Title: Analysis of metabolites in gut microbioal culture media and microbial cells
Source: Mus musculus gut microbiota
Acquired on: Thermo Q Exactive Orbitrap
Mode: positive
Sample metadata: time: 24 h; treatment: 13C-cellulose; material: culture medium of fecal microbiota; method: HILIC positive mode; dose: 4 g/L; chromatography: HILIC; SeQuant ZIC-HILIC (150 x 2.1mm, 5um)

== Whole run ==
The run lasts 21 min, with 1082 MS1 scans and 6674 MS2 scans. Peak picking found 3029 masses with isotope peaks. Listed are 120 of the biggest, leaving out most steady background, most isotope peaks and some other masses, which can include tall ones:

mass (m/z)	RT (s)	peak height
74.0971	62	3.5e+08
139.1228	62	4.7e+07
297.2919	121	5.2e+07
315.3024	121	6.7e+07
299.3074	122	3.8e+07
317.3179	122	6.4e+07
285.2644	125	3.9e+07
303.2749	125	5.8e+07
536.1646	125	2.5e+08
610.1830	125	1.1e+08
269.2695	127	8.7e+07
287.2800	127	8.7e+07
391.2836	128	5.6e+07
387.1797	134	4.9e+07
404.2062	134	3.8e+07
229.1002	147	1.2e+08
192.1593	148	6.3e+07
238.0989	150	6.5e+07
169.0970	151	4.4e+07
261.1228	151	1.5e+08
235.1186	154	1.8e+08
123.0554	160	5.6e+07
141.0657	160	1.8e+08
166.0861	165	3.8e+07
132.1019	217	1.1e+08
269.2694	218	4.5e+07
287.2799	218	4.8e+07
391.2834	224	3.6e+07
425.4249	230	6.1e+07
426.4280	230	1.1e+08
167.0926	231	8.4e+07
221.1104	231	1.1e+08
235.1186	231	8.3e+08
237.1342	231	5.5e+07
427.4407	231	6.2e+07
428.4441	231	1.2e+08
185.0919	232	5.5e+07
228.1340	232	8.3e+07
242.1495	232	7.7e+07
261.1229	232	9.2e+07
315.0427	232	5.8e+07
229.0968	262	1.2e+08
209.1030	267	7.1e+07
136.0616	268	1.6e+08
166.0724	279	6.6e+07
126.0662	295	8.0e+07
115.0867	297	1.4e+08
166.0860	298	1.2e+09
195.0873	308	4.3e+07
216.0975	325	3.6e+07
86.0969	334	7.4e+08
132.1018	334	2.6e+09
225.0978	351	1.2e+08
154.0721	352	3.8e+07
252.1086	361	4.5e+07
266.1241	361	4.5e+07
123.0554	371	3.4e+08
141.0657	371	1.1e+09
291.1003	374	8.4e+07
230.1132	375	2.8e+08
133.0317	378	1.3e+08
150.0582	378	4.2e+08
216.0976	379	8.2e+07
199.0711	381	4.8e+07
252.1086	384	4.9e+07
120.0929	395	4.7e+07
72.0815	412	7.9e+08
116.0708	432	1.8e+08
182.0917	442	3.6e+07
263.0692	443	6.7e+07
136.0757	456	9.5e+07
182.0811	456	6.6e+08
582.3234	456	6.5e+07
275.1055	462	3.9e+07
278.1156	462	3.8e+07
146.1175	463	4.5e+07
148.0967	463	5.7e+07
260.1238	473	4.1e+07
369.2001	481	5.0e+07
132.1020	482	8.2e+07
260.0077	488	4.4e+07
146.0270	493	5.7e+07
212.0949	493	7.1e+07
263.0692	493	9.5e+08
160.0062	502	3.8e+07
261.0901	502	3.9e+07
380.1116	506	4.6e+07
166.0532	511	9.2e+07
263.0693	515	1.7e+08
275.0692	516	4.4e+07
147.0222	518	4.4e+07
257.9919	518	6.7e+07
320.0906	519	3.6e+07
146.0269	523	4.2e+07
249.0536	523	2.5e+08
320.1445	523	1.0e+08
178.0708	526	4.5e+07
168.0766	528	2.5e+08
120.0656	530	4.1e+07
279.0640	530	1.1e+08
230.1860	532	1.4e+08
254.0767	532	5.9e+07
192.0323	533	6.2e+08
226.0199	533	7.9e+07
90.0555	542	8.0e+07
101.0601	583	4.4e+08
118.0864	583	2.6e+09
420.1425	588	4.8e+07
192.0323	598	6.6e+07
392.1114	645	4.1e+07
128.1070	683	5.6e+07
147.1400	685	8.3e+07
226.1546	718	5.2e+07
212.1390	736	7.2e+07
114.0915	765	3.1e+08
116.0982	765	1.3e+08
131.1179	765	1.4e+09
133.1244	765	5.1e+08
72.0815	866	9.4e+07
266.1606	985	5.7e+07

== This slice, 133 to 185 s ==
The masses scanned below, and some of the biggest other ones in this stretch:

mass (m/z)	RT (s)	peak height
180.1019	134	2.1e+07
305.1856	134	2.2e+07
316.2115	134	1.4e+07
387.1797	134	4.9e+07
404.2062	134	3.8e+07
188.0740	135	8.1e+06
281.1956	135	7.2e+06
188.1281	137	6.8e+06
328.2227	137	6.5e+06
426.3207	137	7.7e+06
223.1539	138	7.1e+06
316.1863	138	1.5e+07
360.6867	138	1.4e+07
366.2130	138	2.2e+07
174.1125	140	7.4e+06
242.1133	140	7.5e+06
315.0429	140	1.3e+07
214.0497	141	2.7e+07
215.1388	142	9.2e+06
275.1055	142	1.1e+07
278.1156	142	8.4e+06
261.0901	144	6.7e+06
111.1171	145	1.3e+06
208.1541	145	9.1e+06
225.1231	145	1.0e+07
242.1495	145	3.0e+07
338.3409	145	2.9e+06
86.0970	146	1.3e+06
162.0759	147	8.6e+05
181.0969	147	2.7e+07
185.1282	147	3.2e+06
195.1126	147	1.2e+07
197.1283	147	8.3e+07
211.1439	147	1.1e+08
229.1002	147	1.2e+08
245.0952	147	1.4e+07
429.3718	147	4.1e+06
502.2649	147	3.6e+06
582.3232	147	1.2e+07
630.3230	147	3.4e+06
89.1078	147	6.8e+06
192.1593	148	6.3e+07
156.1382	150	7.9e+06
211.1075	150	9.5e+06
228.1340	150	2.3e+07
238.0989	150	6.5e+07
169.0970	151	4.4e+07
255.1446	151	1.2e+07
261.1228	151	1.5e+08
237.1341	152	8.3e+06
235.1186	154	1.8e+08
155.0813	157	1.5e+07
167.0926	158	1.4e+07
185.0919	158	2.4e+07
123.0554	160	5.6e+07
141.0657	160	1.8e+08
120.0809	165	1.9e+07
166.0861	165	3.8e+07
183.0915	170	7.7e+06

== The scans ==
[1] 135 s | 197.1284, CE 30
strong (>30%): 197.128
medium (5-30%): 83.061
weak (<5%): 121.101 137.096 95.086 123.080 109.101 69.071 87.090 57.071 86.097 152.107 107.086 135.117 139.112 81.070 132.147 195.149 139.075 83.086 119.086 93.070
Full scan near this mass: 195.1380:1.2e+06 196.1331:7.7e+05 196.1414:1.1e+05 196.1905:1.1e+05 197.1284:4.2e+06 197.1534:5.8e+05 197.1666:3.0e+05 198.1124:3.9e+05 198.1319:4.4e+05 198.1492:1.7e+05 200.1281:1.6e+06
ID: Ion formula probably C10H17N2O2+.
Peak formulas, by exact mass:
57.071 C4H9+
69.071 C5H9+
81.070 C6H9+
83.061 C4H7N2+
83.086 C6H11+
86.097 C5H12N+
93.070 C7H9+
95.086 C7H11+
107.086 C8H11+
109.101 C8H13+
119.086 C9H11+
121.101 C9H13+
123.080 C8H11O+
137.096 C9H13O+
139.075 C8H11O2+
139.112 C9H15O+
152.107 C9H14NO+
197.128 C10H17N2O2+ precursor

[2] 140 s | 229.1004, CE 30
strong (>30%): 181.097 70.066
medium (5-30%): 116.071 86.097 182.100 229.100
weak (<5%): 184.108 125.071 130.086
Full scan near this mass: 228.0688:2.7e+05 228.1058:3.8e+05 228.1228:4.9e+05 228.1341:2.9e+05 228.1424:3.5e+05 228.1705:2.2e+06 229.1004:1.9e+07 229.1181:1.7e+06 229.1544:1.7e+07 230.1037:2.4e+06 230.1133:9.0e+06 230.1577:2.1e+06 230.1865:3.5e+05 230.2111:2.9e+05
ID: Ion C10H17N2O2S+, likely [M+H]+ of C10H16N2O2S; structure open. Class: Carboxylic acids and derivatives.
Ranked candidates for C10H16N2O2S [M+H]+:
0.49 cyclo(methionylpropyl), CSCCC1NC(=O)C2CCCN2C1=O
0.51 none of these
Peak formulas, by exact mass:
70.066 C4H8N+
86.097 C5H12N+
116.071 C5H10NO2+
125.071 C6H9N2O+
181.097 C9H13N2O2+
229.100 C10H17N2O2S+ precursor

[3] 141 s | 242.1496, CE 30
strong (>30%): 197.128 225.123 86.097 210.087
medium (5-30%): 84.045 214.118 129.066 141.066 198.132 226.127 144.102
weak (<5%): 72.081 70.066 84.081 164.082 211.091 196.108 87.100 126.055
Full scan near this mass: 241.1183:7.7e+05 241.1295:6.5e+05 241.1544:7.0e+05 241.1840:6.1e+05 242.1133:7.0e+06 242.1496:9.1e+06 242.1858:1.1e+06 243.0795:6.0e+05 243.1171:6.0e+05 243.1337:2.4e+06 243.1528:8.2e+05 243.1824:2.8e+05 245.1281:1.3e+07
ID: [M+H]+ of C11H19N3O3; a weak lead is CC(C)CC1NC(=O)C(CCC(N)=O)NC1=O or something close to it. Class: Carboxylic acids and derivatives. The spectrum may be mixed.
Peak formulas, by exact mass:
70.066 C4H8N+
72.081 C4H10N+
84.045 C4H6NO+
86.097 C5H12N+
129.066 C5H9N2O2+
141.066 C6H9N2O2+
144.102 C7H14NO2+
197.128 C10H17N2O2+
214.118 C9H16N3O3+
225.123 C11H17N2O3+

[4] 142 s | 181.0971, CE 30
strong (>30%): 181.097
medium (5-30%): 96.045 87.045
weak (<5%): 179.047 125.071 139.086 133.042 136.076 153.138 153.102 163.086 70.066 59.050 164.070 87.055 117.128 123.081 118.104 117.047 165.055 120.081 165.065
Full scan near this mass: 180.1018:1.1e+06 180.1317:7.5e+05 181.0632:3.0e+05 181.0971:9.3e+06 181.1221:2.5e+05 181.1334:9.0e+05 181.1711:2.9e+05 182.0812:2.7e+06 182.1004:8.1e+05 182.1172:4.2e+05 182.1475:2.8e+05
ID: The ion is C9H13N2O2+. Possibly formed in the source.
Peak formulas, by exact mass:
59.050 C3H7O+
70.066 C4H8N+
87.045 C4H7O2+
87.055 C3H7N2O+
96.045 C5H6NO+
120.081 C8H10N+
123.081 C8H11O+
125.071 C6H9N2O+
136.076 C8H10NO+
139.086 C7H11N2O+
153.102 C8H13N2O+
163.086 C9H11N2O+
164.070 C9H10NO2+
165.065 C8H9N2O2+
181.097 C9H13N2O2+ precursor

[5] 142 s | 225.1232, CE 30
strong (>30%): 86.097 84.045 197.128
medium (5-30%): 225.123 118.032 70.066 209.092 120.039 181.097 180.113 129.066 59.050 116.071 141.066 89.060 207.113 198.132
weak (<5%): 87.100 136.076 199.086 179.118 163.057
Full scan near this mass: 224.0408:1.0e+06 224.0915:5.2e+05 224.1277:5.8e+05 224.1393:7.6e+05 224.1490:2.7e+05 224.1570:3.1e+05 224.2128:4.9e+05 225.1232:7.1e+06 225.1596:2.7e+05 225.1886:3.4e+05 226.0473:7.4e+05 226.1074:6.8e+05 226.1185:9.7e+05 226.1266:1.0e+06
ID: Comes out with scan 3, and together they fit one molecule, C11H19N3O3, as [M+H]+ there and [M+H-NH3]+ here. That would make the ion C11H17N2O3+.
Peak formulas, by exact mass:
59.050 C3H7O+
70.066 C4H8N+
84.045 C4H6NO+
86.097 C5H12N+
116.071 C5H10NO2+
129.066 C5H9N2O2+
136.076 C8H10NO+
141.066 C6H9N2O2+
179.118 C10H15N2O+
181.097 C9H13N2O2+
197.128 C10H17N2O2+
207.113 C11H15N2O2+
209.092 C10H13N2O3+
225.123 C11H17N2O3+ precursor

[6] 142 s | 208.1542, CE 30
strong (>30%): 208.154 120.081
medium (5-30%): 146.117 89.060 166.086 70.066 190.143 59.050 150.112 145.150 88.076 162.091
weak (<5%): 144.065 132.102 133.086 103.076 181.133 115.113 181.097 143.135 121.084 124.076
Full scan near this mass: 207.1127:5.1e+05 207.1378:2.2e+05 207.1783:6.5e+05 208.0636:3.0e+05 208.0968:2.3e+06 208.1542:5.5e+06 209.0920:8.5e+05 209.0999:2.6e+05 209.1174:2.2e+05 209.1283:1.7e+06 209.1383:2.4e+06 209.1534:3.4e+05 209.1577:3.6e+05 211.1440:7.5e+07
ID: Ion C9H22NO4+, likely [M+H]+ of C9H21NO4; structure open.
Peak formulas, by exact mass:
59.050 C3H7O+
70.066 C4H8N+
88.076 C4H10NO+
89.060 C4H9O2+
103.076 C5H11O2+
115.113 C7H15O+
120.081 C8H10N+
124.076 C7H10NO+
132.102 C6H14NO2+
133.086 C6H13O3+
146.117 C7H16NO2+
150.112 C6H16NO3+
190.143 C9H20NO3+
208.154 C9H22NO4+ precursor

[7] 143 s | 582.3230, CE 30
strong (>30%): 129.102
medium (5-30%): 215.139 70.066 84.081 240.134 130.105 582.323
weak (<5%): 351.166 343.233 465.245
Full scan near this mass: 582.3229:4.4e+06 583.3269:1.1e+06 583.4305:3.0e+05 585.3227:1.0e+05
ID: Ion C26H44N7O8+, likely [M+H]+ of C26H43N7O8; structure open. Class: Polypeptides.
Ranked candidates for C26H43N7O8 [M+H]+:
0.21 CC(C)C(NC(=O)C1CCCN1C(=O)C(CCCCN)NC(=O)C(CCC(N)=O)NC(=O)C1CCC(=O)N1)C(=O)O (in silico)
0.79 none of these
Peak formulas, by exact mass:
70.066 C4H8N+
84.081 C5H10N+
129.102 C6H13N2O+
215.139 C10H19N2O3+
240.134 C11H18N3O3+
582.323 C26H44N7O8+ precursor

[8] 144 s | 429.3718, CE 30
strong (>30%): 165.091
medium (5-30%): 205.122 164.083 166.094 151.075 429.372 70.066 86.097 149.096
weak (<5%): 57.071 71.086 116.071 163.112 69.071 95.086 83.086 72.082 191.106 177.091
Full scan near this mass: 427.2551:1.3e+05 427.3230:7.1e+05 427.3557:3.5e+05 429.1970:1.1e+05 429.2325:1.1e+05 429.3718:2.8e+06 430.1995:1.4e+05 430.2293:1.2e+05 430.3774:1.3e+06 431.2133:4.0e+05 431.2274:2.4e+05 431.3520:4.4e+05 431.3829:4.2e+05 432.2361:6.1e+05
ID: The ion is C29H49O2+. Class: Prenol lipids.
Ranked candidates for C29H48O2 [M+H]+:
0.26 Cc1c(C)c2c(c(C)c1O)CCC(C)(C=CCC(C)CCCC(C)CCCC(C)C)O2
0.74 none of these
Peak formulas, by exact mass:
57.071 C4H9+
71.086 C5H11+
149.096 C10H13O+
151.075 C9H11O2+
164.083 C10H12O2+•
165.091 C10H13O2+
205.122 C13H17O2+
429.372 C29H49O2+ precursor

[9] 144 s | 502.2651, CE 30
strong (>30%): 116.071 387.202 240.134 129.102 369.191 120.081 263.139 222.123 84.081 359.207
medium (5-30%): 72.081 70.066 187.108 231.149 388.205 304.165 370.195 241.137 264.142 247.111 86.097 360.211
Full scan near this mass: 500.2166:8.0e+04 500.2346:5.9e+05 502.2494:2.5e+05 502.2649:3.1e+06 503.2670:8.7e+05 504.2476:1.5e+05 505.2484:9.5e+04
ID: Ion C25H36N5O6+, likely [M+H]+ of C25H35N5O6; structure open.
Ranked candidates for C25H35N5O6 [M+H]+:
0.20 NCCCCC(NC(=O)C1CCC(=O)N1)C(=O)NC(Cc1ccccc1)C(=O)N1CCCC1C(=O)O (in silico)
0.80 none of these
Peak formulas, by exact mass:
70.066 C4H8N+
72.081 C4H10N+
84.081 C5H10N+
86.097 C5H12N+
116.071 C5H10NO2+
120.081 C8H10N+
129.102 C6H13N2O+
187.108 C8H15N2O3+
222.123 C11H16N3O2+
231.149 C14H19N2O+
240.134 C11H18N3O3+
263.139 C14H19N2O3+
304.165 C16H22N3O3+
359.207 C19H27N4O3+
369.191 C20H25N4O3+
387.202 C20H27N4O4+

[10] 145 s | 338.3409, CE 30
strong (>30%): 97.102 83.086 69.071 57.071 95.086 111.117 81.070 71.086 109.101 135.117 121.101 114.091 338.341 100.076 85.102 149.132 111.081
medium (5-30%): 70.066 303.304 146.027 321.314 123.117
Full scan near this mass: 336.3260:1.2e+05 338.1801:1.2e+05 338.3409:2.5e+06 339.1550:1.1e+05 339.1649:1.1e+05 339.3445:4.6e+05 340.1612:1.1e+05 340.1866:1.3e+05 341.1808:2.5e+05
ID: Ion C22H44NO+, likely [M+H]+ of C22H43NO; structure open. Class: Fatty Acyls.
Peak formulas, by exact mass:
57.071 C4H9+
69.071 C5H9+
70.066 C4H8N+
71.086 C5H11+
81.070 C6H9+
83.086 C6H11+
85.102 C6H13+
95.086 C7H11+
97.102 C7H13+
100.076 C5H10NO+
109.101 C8H13+
111.081 C7H11O+
111.117 C8H15+
114.091 C6H12NO+
121.101 C9H13+
123.117 C9H15+
135.117 C10H15+
149.132 C11H17+
303.304 C22H39+
321.314 C22H41O+
338.341 C22H44NO+ precursor

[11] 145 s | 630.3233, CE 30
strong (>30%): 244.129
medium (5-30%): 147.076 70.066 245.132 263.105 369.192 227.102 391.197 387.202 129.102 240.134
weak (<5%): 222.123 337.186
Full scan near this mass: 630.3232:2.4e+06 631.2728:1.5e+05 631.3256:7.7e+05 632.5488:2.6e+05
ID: Ion C30H44N7O8+, likely [M+H]+ of C30H43N7O8; structure open. Class: Polypeptides.
Ranked candidates for C30H43N7O8 [M+H]+:
0.23 NCCCCC(NC(=O)C1CCC(=O)N1)C(=O)NC(Cc1ccccc1)C(=O)N1CCCC1C(=O)NC(CCC(N)=O)C(=O)O (in silico)
0.77 none of these
Peak formulas, by exact mass:
70.066 C4H8N+
129.102 C6H13N2O+
147.076 C5H11N2O3+
227.102 C10H15N2O4+
240.134 C11H18N3O3+
244.129 C10H18N3O4+
263.105 C14H11N6+

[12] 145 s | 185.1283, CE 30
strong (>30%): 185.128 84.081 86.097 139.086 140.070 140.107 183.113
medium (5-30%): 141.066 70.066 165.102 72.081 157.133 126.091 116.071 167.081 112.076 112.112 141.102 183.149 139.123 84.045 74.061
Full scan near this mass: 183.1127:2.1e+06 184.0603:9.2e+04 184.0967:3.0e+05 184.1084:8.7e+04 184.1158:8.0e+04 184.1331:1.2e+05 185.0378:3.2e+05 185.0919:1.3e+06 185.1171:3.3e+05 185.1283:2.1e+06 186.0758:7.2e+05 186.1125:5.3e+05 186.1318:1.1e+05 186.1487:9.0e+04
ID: Ion C9H17N2O2+, likely [M+H]+ of C9H16N2O2; structure open.
Peak formulas, by exact mass:
70.066 C4H8N+
72.081 C4H10N+
74.061 C3H8NO+
84.045 C4H6NO+
84.081 C5H10N+
86.097 C5H12N+
112.076 C6H10NO+
112.112 C7H14N+
116.071 C5H10NO2+
126.091 C7H12NO+
139.086 C7H11N2O+
139.123 C8H15N2+
140.070 C7H10NO2+
140.107 C8H14NO+
141.066 C6H9N2O2+
141.102 C7H13N2O+
157.133 C8H17N2O+
185.128 C9H17N2O2+ precursor

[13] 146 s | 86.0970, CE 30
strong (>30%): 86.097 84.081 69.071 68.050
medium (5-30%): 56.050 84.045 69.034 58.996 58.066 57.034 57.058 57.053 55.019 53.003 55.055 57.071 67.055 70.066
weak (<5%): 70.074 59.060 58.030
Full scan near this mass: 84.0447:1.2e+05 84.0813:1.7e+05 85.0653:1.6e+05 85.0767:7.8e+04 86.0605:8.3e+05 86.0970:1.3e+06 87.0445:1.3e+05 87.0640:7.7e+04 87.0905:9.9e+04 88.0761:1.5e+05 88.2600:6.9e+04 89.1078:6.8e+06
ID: Ion C5H12N+, likely [M+H]+ of C5H11N; structure open.

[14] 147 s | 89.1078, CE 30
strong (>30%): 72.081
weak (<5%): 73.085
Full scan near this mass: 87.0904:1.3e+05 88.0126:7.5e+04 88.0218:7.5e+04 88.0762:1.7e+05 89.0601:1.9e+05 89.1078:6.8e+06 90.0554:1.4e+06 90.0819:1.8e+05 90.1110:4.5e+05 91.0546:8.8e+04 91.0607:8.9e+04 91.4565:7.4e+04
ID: Ion C4H13N2+, likely [M+H]+ of C4H12N2; structure open. Class: Organonitrogen compounds.
Ranked candidates for C4H12N2 [M+H]+:
0.45 Putrescine, NCCCCN
0.55 none of these
Peak formulas, by exact mass:
72.081 C4H10N+

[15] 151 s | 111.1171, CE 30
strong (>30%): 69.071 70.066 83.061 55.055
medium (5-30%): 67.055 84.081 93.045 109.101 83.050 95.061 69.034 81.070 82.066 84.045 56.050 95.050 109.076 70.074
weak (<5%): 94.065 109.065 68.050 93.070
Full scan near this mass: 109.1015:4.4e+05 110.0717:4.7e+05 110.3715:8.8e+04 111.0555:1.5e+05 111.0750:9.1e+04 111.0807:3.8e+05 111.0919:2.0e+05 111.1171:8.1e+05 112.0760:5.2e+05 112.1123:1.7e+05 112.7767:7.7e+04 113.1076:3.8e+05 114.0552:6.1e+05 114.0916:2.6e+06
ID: Elutes with scan 10, whose fragments include this mass, so it may be a piece broken off in the ion source. Going by this scan only: Losses from the precursor: C3H6 to 69.071, C4H8 to 55.055. Small ions: 109.101 C8H13+, 81.070 C6H9+, 69.071 C5H9+, 67.055 C5H7+, 55.055 C4H7+. No formula scored well. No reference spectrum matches. The spectrum may be mixed.

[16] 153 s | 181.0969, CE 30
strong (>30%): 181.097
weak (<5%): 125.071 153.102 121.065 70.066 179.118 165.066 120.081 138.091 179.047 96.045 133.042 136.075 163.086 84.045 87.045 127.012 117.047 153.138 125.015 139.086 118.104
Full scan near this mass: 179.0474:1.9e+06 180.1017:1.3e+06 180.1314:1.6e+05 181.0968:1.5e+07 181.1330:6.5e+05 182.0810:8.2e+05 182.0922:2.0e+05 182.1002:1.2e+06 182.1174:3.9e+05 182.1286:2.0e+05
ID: The ion is C9H13N2O2+.
Peak formulas, by exact mass:
70.066 C4H8N+
84.045 C4H6NO+
87.045 C4H7O2+
96.045 C5H6NO+
120.081 C8H10N+
121.065 C8H9O+
125.071 C6H9N2O+
136.075 C8H10NO+
138.091 C8H12NO+
139.086 C7H11N2O+
153.102 C8H13N2O+
163.086 C9H11N2O+
165.066 C8H9N2O2+
181.097 C9H13N2O2+ precursor

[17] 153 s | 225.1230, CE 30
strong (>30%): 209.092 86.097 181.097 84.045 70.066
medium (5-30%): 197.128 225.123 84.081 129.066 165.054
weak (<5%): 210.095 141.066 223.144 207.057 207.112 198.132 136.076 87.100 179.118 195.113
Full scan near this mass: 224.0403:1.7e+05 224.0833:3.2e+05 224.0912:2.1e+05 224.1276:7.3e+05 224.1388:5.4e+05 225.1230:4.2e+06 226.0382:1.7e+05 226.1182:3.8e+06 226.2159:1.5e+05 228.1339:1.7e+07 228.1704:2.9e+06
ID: This mass peaks at the same time as that of scan 3, and together they fit one molecule, C11H19N3O3, as [M+H]+ there and [M+H-NH3]+ here. That would make the ion C11H17N2O3+.
Peak formulas, by exact mass:
70.066 C4H8N+
84.045 C4H6NO+
84.081 C5H10N+
86.097 C5H12N+
129.066 C5H9N2O2+
141.066 C6H9N2O2+
165.054 C9H9O3+
181.097 C9H13N2O2+
197.128 C10H17N2O2+
207.112 C11H15N2O2+
209.092 C10H13N2O3+
225.123 C11H17N2O3+ precursor

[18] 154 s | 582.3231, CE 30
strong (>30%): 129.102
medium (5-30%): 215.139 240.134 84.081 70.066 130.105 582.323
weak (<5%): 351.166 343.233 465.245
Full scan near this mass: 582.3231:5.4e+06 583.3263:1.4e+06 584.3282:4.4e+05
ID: Ion C26H44N7O8+, likely [M+H]+ of C26H43N7O8; structure open. Class: Polypeptides.
Ranked candidates for C26H43N7O8 [M+H]+:
0.21 CC(C)C(NC(=O)C1CCCN1C(=O)C(CCCCN)NC(=O)C(CCC(N)=O)NC(=O)C1CCC(=O)N1)C(=O)O (in silico)
0.79 none of these
Peak formulas, by exact mass:
70.066 C4H8N+
84.081 C5H10N+
129.102 C6H13N2O+
215.139 C10H19N2O3+
240.134 C11H18N3O3+
582.323 C26H44N7O8+ precursor

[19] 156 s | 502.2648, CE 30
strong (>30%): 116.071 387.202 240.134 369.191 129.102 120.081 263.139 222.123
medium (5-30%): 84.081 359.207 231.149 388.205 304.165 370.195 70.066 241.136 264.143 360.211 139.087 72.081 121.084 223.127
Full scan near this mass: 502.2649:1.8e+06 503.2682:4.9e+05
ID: Ion C25H36N5O6+, likely [M+H]+ of C25H35N5O6; structure open.
Ranked candidates for C25H35N5O6 [M+H]+:
0.20 NCCCCC(NC(=O)C1CCC(=O)N1)C(=O)NC(Cc1ccccc1)C(=O)N1CCCC1C(=O)O (in silico)
0.80 none of these
Peak formulas, by exact mass:
70.066 C4H8N+
72.081 C4H10N+
84.081 C5H10N+
116.071 C5H10NO2+
120.081 C8H10N+
129.102 C6H13N2O+
139.087 C7H11N2O+
222.123 C11H16N3O2+
231.149 C14H19N2O+
240.134 C11H18N3O3+
263.139 C14H19N2O3+
304.165 C16H22N3O3+
359.207 C19H27N4O3+
369.191 C20H25N4O3+
387.202 C20H27N4O4+

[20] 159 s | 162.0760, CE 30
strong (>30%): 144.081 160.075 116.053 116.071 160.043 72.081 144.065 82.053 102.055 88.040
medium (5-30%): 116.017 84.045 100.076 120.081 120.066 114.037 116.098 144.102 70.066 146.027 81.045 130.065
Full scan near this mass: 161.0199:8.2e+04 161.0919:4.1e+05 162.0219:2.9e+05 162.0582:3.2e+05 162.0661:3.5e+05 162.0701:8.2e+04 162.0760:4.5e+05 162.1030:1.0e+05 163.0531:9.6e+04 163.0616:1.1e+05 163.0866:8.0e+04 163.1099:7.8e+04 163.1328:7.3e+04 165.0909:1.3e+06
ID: The ion is C6H12NO4+. The spectrum may be mixed.

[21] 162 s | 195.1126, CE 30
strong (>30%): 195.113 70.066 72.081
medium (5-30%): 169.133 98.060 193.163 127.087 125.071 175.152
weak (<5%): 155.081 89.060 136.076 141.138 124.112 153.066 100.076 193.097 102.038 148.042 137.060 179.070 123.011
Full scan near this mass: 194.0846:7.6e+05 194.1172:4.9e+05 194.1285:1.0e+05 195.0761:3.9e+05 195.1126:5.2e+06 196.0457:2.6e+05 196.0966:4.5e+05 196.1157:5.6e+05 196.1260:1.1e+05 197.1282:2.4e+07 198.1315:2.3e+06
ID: Ion C10H15N2O2+, likely [M+H]+ of C10H14N2O2; structure open.
Ranked candidates for C10H14N2O2 [M+H]+:
0.14 O=C1C2CCCN2C(=O)C2CCCN12
0.05 C=CCC1NC(=O)C2CCCN2C1=O
0.81 none of these
Peak formulas, by exact mass:
70.066 C4H8N+
72.081 C4H10N+
98.060 C5H8NO+
100.076 C5H10NO+
124.112 C8H14N+
125.071 C6H9N2O+
127.087 C6H11N2O+
136.076 C8H10NO+
137.060 C8H9O2+
153.066 C7H9N2O2+
155.081 C7H11N2O2+
195.113 C10H15N2O2+ precursor

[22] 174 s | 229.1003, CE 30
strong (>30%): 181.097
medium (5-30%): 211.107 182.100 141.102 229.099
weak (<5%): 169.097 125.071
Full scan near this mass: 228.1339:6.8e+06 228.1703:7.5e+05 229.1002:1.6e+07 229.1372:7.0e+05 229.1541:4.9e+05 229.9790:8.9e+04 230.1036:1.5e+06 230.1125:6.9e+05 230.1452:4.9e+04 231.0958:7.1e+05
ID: Ion C10H17N2O2S+, likely [M+H]+ of C10H16N2O2S; structure open. Class: Carboxylic acids and derivatives.
Ranked candidates for C10H16N2O2S [M+H]+:
0.31 cyclo(methionylpropyl), CSCCC1NC(=O)C2CCCN2C1=O
0.69 none of these
Peak formulas, by exact mass:
141.102 C7H13N2O+
169.097 C8H13N2O2+
181.097 C9H13N2O2+
229.099 C10H17N2O2S+ precursor

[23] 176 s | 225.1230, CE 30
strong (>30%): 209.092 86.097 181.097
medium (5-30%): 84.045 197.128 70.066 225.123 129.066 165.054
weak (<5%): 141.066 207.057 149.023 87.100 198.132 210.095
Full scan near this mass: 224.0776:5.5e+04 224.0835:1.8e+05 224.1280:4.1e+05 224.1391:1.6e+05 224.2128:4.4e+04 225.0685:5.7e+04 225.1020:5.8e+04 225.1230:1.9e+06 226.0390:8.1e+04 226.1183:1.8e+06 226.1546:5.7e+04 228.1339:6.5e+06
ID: This mass peaks at the same time as that of scan 3, and the two masses fit one molecule, C11H19N3O3, as [M+H]+ there and [M+H-NH3]+ here. The ion is then C11H17N2O3+.
Peak formulas, by exact mass:
70.066 C4H8N+
84.045 C4H6NO+
86.097 C5H12N+
129.066 C5H9N2O2+
141.066 C6H9N2O2+
165.054 C9H9O3+
181.097 C9H13N2O2+
197.128 C10H17N2O2+
209.092 C10H13N2O3+
225.123 C11H17N2O3+ precursor

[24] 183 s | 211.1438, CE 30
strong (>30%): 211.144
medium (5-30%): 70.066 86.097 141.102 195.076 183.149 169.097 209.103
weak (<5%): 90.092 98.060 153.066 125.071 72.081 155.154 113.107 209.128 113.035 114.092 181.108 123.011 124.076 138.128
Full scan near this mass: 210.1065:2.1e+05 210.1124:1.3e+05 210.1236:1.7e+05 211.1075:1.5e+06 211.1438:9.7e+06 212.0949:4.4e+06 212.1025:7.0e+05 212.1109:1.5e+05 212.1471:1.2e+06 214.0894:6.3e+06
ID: Ion C11H19N2O2+, likely [M+H]+ of C11H18N2O2; structure open. Class: Carboxylic acids and derivatives.
Peak formulas, by exact mass:
70.066 C4H8N+
72.081 C4H10N+
86.097 C5H12N+
90.092 C4H12NO+
98.060 C5H8NO+
113.035 C4H5N2O2+
113.107 C6H13N2+
114.092 C6H12NO+
124.076 C7H10NO+
125.071 C6H9N2O+
138.128 C9H16N+
141.102 C7H13N2O+
153.066 C7H9N2O2+
155.154 C9H19N2+
169.097 C8H13N2O2+
183.149 C10H19N2O+
211.144 C11H19N2O2+ precursor

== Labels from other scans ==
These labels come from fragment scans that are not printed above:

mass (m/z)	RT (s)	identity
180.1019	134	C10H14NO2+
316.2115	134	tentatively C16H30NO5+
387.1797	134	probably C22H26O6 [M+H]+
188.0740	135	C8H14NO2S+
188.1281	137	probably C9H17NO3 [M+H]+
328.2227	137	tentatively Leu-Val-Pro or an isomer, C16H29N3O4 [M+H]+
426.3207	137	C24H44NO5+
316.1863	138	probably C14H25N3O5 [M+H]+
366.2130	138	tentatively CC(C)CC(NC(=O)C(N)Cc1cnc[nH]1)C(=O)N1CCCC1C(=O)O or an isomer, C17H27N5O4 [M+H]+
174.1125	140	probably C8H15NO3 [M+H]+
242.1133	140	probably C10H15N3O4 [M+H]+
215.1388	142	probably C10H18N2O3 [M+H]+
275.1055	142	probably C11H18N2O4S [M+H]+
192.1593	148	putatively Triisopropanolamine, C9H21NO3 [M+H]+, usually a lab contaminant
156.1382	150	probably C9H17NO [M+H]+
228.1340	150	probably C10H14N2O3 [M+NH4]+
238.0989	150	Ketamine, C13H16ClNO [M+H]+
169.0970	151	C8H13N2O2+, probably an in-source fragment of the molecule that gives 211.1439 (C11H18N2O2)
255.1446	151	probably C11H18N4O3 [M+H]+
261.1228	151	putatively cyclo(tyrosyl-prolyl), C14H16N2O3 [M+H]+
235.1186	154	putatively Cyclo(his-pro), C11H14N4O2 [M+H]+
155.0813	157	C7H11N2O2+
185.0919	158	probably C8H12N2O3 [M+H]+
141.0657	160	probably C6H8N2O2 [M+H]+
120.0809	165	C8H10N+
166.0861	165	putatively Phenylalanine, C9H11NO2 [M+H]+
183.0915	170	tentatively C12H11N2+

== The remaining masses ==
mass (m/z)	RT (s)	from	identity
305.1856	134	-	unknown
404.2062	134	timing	probably [M+NH4]+ of the molecule that gives 387.1797 (C22H26O6)
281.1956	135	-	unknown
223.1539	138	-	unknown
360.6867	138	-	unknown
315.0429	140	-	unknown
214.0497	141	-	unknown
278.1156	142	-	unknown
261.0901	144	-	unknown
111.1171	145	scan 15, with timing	probably an in-source fragment of the molecule that gives 338.3409 (C22H43NO)
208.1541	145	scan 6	probably C9H21NO4 [M+H]+
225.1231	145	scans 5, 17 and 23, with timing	probably [M+H-NH3]+ of the molecule that gives 242.1495 (tentatively CC(C)CC1NC(=O)C(CCC(N)=O)NC1=O or an isomer)
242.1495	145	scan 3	tentatively CC(C)CC1NC(=O)C(CCC(N)=O)NC1=O or an isomer, C11H19N3O3 [M+H]+ (the spectrum may be mixed)
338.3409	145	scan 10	probably C22H43NO [M+H]+
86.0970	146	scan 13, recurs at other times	probably C5H11N [M+H]+ (perhaps background, or a peak's tail)
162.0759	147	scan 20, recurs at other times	probably C6H12NO4+ (the spectrum may be mixed) (perhaps background, or a peak's tail)
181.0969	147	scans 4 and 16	C9H13N2O2+
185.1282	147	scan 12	probably C9H16N2O2 [M+H]+
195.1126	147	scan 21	probably C10H14N2O2 [M+H]+
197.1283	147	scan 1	tentatively C10H17N2O2+
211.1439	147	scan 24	probably C11H18N2O2 [M+H]+
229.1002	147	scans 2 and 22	probably C10H16N2O2S [M+H]+
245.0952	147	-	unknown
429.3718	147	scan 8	C29H49O2+
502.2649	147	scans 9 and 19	probably C25H35N5O6 [M+H]+
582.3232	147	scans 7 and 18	probably C26H43N7O8 [M+H]+
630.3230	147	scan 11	probably C30H43N7O8 [M+H]+
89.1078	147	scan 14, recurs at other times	probably C4H12N2 [M+H]+ (perhaps background, or a peak's tail)
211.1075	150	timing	probably [M+H]+ of the molecule that gives 228.1340 (C10H14N2O3)
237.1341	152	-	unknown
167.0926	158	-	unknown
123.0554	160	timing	probably [M+H-H2O]+ of the molecule that gives 141.0657 (C6H8N2O2)

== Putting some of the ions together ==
- At 134 s, 2 masses probably come from one molecule, C22H26O6: 387.1797 [M+H]+ and 404.2062 [M+NH4]+.
- At 145 s, 2 masses probably come from one molecule, tentatively CC(C)CC1NC(=O)C(CCC(N)=O)NC1=O or an isomer (C11H19N3O3): 242.1495 [M+H]+ and 225.1231 [M+H-NH3]+.
- At 145 s, 2 masses probably come from one molecule, C22H43NO: 338.3409 [M+H]+ and 111.1171 fragment.
- At 147 s, 2 masses probably come from one molecule, C11H18N2O2: 211.1439 [M+H]+ and 169.0970 fragment.
- At 150 s, 2 masses probably come from one molecule, C10H14N2O3: 228.1340 [M+NH4]+ and 211.1075 [M+H]+.
- At 160 s, 2 masses probably come from one molecule, C6H8N2O2: 141.0657 [M+H]+ and 123.0554 [M+H-H2O]+.